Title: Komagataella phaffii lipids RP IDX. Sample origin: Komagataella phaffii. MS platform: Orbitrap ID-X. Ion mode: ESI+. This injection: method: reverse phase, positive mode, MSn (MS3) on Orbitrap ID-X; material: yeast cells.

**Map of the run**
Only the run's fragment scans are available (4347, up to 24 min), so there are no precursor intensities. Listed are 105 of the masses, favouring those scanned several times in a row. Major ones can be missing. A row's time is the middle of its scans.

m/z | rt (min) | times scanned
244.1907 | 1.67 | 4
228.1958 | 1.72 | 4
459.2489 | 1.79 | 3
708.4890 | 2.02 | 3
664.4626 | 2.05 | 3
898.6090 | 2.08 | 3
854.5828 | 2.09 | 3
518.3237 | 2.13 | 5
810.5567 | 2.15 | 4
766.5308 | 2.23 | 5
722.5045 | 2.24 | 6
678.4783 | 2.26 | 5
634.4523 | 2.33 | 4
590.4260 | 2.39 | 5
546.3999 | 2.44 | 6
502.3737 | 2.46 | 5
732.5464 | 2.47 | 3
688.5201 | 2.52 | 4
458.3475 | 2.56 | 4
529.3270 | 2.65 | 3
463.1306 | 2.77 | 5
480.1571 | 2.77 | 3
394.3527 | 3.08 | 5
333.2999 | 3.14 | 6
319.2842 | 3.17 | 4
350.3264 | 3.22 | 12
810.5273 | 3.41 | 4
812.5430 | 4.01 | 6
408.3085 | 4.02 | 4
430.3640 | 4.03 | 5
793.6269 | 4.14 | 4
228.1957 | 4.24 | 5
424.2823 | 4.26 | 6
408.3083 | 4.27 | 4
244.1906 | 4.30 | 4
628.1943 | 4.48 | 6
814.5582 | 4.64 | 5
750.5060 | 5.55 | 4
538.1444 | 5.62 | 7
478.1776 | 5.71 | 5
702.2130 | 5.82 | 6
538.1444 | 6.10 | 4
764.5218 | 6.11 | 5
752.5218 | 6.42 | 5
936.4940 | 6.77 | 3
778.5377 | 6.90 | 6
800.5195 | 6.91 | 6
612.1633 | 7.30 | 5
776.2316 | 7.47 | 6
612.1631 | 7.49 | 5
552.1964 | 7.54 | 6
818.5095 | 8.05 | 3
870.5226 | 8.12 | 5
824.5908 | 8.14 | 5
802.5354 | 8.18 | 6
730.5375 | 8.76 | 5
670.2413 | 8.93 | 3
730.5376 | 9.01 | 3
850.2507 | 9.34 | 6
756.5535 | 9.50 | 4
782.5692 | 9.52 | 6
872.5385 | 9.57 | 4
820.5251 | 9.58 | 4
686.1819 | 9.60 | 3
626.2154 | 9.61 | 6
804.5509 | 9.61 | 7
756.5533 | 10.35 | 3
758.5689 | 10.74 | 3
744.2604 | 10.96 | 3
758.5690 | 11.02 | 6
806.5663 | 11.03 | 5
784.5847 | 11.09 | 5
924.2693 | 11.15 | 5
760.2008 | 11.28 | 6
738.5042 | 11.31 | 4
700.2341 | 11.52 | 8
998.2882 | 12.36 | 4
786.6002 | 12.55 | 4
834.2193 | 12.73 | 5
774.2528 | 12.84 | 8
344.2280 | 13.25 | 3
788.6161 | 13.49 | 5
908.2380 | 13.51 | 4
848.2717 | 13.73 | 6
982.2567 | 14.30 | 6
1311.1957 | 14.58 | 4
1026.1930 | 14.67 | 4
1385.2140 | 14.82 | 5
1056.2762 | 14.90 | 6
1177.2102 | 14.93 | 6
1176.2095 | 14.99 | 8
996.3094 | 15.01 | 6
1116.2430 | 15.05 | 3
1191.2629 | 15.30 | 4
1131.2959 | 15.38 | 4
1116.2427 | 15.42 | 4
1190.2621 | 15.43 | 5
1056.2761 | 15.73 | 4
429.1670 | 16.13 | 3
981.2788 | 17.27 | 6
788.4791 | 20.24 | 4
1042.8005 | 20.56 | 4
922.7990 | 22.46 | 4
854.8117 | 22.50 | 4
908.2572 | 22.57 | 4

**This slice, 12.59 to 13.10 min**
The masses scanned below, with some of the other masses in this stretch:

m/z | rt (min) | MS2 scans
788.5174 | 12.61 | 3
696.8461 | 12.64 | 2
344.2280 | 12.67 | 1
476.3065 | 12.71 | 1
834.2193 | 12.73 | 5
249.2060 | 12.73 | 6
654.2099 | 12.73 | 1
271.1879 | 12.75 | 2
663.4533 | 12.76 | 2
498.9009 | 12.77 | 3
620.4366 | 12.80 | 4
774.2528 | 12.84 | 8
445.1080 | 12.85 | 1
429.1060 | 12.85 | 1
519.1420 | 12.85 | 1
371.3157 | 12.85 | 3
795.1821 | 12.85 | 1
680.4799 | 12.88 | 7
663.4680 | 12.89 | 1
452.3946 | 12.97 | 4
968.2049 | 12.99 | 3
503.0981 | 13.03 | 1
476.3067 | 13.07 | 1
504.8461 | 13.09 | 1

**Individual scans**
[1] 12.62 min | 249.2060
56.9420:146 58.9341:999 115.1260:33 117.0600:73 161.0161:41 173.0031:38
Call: Ion formula C13H29O4+; adduct and structure open. This scan alone may not settle the call. Much of the strong signal is not assigned to this ion.

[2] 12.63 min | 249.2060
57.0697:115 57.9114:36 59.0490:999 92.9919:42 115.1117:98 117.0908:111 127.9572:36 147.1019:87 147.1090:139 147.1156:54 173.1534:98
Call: Likely formula C13H28O4 ([M+H]+, ion C13H29O4+). (p = 0.97).
Chance of each structure for C13H28O4 [M+H]+: Tri(propylene glycol) butyl ether, CCCCOCC(C)OCC(C)OCC(C)O: 0.11 | 2-[2-(2-butoxypropoxy)propoxy]propan-1-ol, CCCCOC(C)COC(C)COC(C)CO: 0.04 | 3-[3-(3-butoxypropoxy)propoxy]propan-1-ol, CCCCOCCCOCCCOCCCO: 0.03 | something else: 0.82
Peak formulas, by exact mass: 57.0697: C4H9+ loss of C9H20O4 | 59.0490: C3H7O+ loss of C10H22O3 | 115.1117: C7H15O+ loss of C6H14O3 | 117.0908: C6H13O2+ loss of C7H16O2 | 147.1019: C7H15O3+ loss of C6H14O | 147.1156: C11H15+ | 173.1534: C10H21O2+ loss of C3H8O2

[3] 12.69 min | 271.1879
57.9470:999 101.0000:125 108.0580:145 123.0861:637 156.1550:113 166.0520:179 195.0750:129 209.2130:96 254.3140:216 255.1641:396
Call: Ion formula C13H28NaO4+; adduct and structure open. This ion alone may not settle the call. Much of the strong signal is not assigned to this ion.

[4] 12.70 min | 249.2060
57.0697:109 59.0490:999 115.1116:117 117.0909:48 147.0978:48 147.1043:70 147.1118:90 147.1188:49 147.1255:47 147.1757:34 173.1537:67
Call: Likely formula C13H28O4 ([M+H]+, ion C13H29O4+). (p = 0.96).
Chance of each structure for C13H28O4 [M+H]+: Tri(propylene glycol) butyl ether, CCCCOCC(C)OCC(C)OCC(C)O: 0.11 | 2-[2-(2-butoxypropoxy)propoxy]propan-1-ol, CCCCOC(C)COC(C)COC(C)CO: 0.04 | 3-[3-(3-butoxypropoxy)propoxy]propan-1-ol, CCCCOCCCOCCCOCCCO: 0.03 | something else: 0.82
Peak formulas, by exact mass: 57.0697: C4H9+ loss of C9H20O4 | 59.0490: C3H7O+ loss of C10H22O3 | 115.1116: C7H15O+ loss of C6H14O3 | 117.0909: C6H13O2+ loss of C7H16O2 | 173.1537: C10H21O2+ loss of C3H8O2

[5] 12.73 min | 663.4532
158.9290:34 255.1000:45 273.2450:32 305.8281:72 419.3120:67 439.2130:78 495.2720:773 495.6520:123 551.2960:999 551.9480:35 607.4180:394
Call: Ion formula C42H64O4P+; adduct and structure open. This scan alone may not settle the call. Much of the strong signal is not assigned to this ion.

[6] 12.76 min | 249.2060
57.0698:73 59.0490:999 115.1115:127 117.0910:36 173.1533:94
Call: Likely formula C13H28O4 ([M+H]+, ion C13H29O4+). (p = 0.99).
Chance of each structure for C13H28O4 [M+H]+: Tri(propylene glycol) butyl ether, CCCCOCC(C)OCC(C)OCC(C)O: 0.11 | 2-[2-(2-butoxypropoxy)propoxy]propan-1-ol, CCCCOC(C)COC(C)COC(C)CO: 0.04 | 3-[3-(3-butoxypropoxy)propoxy]propan-1-ol, CCCCOCCCOCCCOCCCO: 0.03 | something else: 0.82
Peak formulas, by exact mass: 57.0698: C4H9+ loss of C9H20O4 | 59.0490: C3H7O+ loss of C10H22O3 | 115.1115: C7H15O+ loss of C6H14O3 | 173.1533: C10H21O2+ loss of C3H8O2

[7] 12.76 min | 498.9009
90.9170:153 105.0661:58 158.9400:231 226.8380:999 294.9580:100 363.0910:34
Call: Reads as salt cluster ion. (p = 0.65)

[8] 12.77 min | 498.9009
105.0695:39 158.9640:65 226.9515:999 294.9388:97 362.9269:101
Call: Reads as salt cluster ion. (p = 0.80)

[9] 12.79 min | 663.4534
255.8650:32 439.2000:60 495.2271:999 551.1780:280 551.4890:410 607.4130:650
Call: Ion formula C42H64O4P+; adduct and structure open. This scan alone may not settle the call. Much of the strong signal is not assigned to this ion.

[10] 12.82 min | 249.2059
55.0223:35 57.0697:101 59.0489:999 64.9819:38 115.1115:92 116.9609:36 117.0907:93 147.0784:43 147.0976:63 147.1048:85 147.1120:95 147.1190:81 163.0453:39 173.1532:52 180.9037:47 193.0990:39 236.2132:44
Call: Ion formula probably C13H29O4+. This spectrum alone may not be enough to confirm it. (p = 0.56).
Peak formulas, by exact mass: 57.0697: C4H9+ loss of C9H20O4 | 59.0489: C3H7O+ loss of C10H22O3 | 115.1115: C7H15O+ loss of C6H14O3 | 117.0907: C6H13O2+ loss of C7H16O2 | 173.1532: C10H21O2+ loss of C3H8O2

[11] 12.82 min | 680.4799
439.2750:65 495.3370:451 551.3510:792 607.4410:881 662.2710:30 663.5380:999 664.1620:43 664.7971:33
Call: Ion formula probably C42H67NO4P+. This ion alone may not settle the call.

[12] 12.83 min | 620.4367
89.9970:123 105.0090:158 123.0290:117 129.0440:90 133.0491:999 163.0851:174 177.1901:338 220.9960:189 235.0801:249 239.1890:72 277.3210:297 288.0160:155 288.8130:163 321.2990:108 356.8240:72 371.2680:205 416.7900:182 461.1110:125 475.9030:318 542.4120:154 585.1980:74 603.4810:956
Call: By mass alone: 133.0491 C5H9O4+, 129.0440 C8H5N2+. No confident formula. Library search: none.

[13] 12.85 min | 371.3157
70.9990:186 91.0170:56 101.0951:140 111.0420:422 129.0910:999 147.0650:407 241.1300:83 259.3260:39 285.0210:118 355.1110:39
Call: Ion formula probably C22H43O4+. (p = 0.70).
Peak formulas, by exact mass: 101.0951: C6H13O+ | 129.0910: C7H13O2+ | 147.0650: C6H11O4+

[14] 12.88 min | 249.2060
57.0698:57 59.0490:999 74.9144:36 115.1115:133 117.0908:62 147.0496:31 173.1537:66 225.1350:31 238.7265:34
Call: Likely formula C13H28O4 ([M+H]+, ion C13H29O4+). (p = 0.98).
Chance of each structure for C13H28O4 [M+H]+: Tri(propylene glycol) butyl ether, CCCCOCC(C)OCC(C)OCC(C)O: 0.11 | 2-[2-(2-butoxypropoxy)propoxy]propan-1-ol, CCCCOC(C)COC(C)COC(C)CO: 0.04 | 3-[3-(3-butoxypropoxy)propoxy]propan-1-ol, CCCCOCCCOCCCOCCCO: 0.03 | something else: 0.82
Peak formulas, by exact mass: 57.0698: C4H9+ loss of C9H20O4 | 59.0490: C3H7O+ loss of C10H22O3 | 115.1115: C7H15O+ loss of C6H14O3 | 117.0908: C6H13O2+ loss of C7H16O2 | 173.1537: C10H21O2+ loss of C3H8O2

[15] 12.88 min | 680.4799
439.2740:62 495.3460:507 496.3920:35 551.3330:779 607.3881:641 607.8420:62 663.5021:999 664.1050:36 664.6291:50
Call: Ion formula probably C42H67NO4P+. This ion alone may not settle the call.

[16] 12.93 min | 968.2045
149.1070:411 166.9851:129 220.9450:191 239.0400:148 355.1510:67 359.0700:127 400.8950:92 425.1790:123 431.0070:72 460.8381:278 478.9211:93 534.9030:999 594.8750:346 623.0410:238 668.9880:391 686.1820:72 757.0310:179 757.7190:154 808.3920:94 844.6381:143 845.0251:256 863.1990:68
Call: Reads as siloxane background ion. This scan alone may not settle the call. (p = 0.92)

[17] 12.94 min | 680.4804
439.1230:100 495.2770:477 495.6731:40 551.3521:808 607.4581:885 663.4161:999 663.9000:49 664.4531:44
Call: Ion formula probably C42H67NO4P+. This ion alone may not settle the call.

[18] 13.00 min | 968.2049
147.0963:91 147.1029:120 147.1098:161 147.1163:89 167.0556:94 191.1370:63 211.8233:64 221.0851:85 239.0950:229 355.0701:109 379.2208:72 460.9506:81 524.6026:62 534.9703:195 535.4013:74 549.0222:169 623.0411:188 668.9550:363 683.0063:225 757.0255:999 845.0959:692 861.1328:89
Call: Reads as siloxane background ion. This scan alone may not settle the call. (p = 0.93)

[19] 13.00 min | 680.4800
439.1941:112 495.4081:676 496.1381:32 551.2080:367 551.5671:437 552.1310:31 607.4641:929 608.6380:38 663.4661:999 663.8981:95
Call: Ion formula C42H67NO4P+; adduct and structure open. This ion alone may not settle the call. Much of the strong signal is not assigned to this ion.

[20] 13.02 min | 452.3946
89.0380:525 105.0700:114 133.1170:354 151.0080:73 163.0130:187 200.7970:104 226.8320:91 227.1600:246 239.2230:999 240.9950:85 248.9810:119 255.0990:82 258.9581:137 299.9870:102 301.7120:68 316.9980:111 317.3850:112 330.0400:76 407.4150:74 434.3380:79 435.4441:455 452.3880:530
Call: By mass alone: 105.0700 C8H9+, 89.0380 C7H5+. No confident formula. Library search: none.

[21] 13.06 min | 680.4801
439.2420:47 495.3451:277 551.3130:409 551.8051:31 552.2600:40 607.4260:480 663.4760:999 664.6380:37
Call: Ion formula C42H67NO4P+; adduct and structure open. This ion alone may not settle the call. (p = 0.92).
Peak formulas, by exact mass: 607.4260: C39H60O3P+ loss of C3H7NO | 663.4760: C42H66NO3P+•

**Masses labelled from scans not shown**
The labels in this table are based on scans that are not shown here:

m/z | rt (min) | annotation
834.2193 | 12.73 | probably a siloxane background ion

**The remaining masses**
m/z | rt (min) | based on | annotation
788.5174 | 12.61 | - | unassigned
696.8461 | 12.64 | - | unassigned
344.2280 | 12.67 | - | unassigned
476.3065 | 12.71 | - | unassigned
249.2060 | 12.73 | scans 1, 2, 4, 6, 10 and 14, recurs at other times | probably C13H28O4 [M+H]+ (perhaps background, or a peak's tail)
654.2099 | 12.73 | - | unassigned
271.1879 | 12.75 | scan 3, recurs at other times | probably C13H28NaO4+ (the spectrum may be mixed) (perhaps background, or a peak's tail)
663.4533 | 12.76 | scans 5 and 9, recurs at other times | probably C42H64O4P+ (the spectrum may be mixed) (perhaps background, or a peak's tail)
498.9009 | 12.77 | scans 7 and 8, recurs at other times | probably a salt cluster ion (perhaps background, or a peak's tail)
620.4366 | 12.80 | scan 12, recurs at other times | unassigned (perhaps background, or a peak's tail)
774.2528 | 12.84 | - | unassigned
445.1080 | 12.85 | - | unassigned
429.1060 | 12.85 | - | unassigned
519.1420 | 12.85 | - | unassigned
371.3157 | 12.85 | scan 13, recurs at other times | tentatively C22H43O4+ (perhaps background, or a peak's tail)
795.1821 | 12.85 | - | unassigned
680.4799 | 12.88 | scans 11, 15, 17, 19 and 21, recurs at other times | tentatively C42H67NO4P+ (perhaps background, or a peak's tail)
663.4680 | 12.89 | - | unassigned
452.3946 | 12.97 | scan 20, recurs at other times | unassigned (perhaps background, or a peak's tail)
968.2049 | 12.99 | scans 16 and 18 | probably a siloxane background ion
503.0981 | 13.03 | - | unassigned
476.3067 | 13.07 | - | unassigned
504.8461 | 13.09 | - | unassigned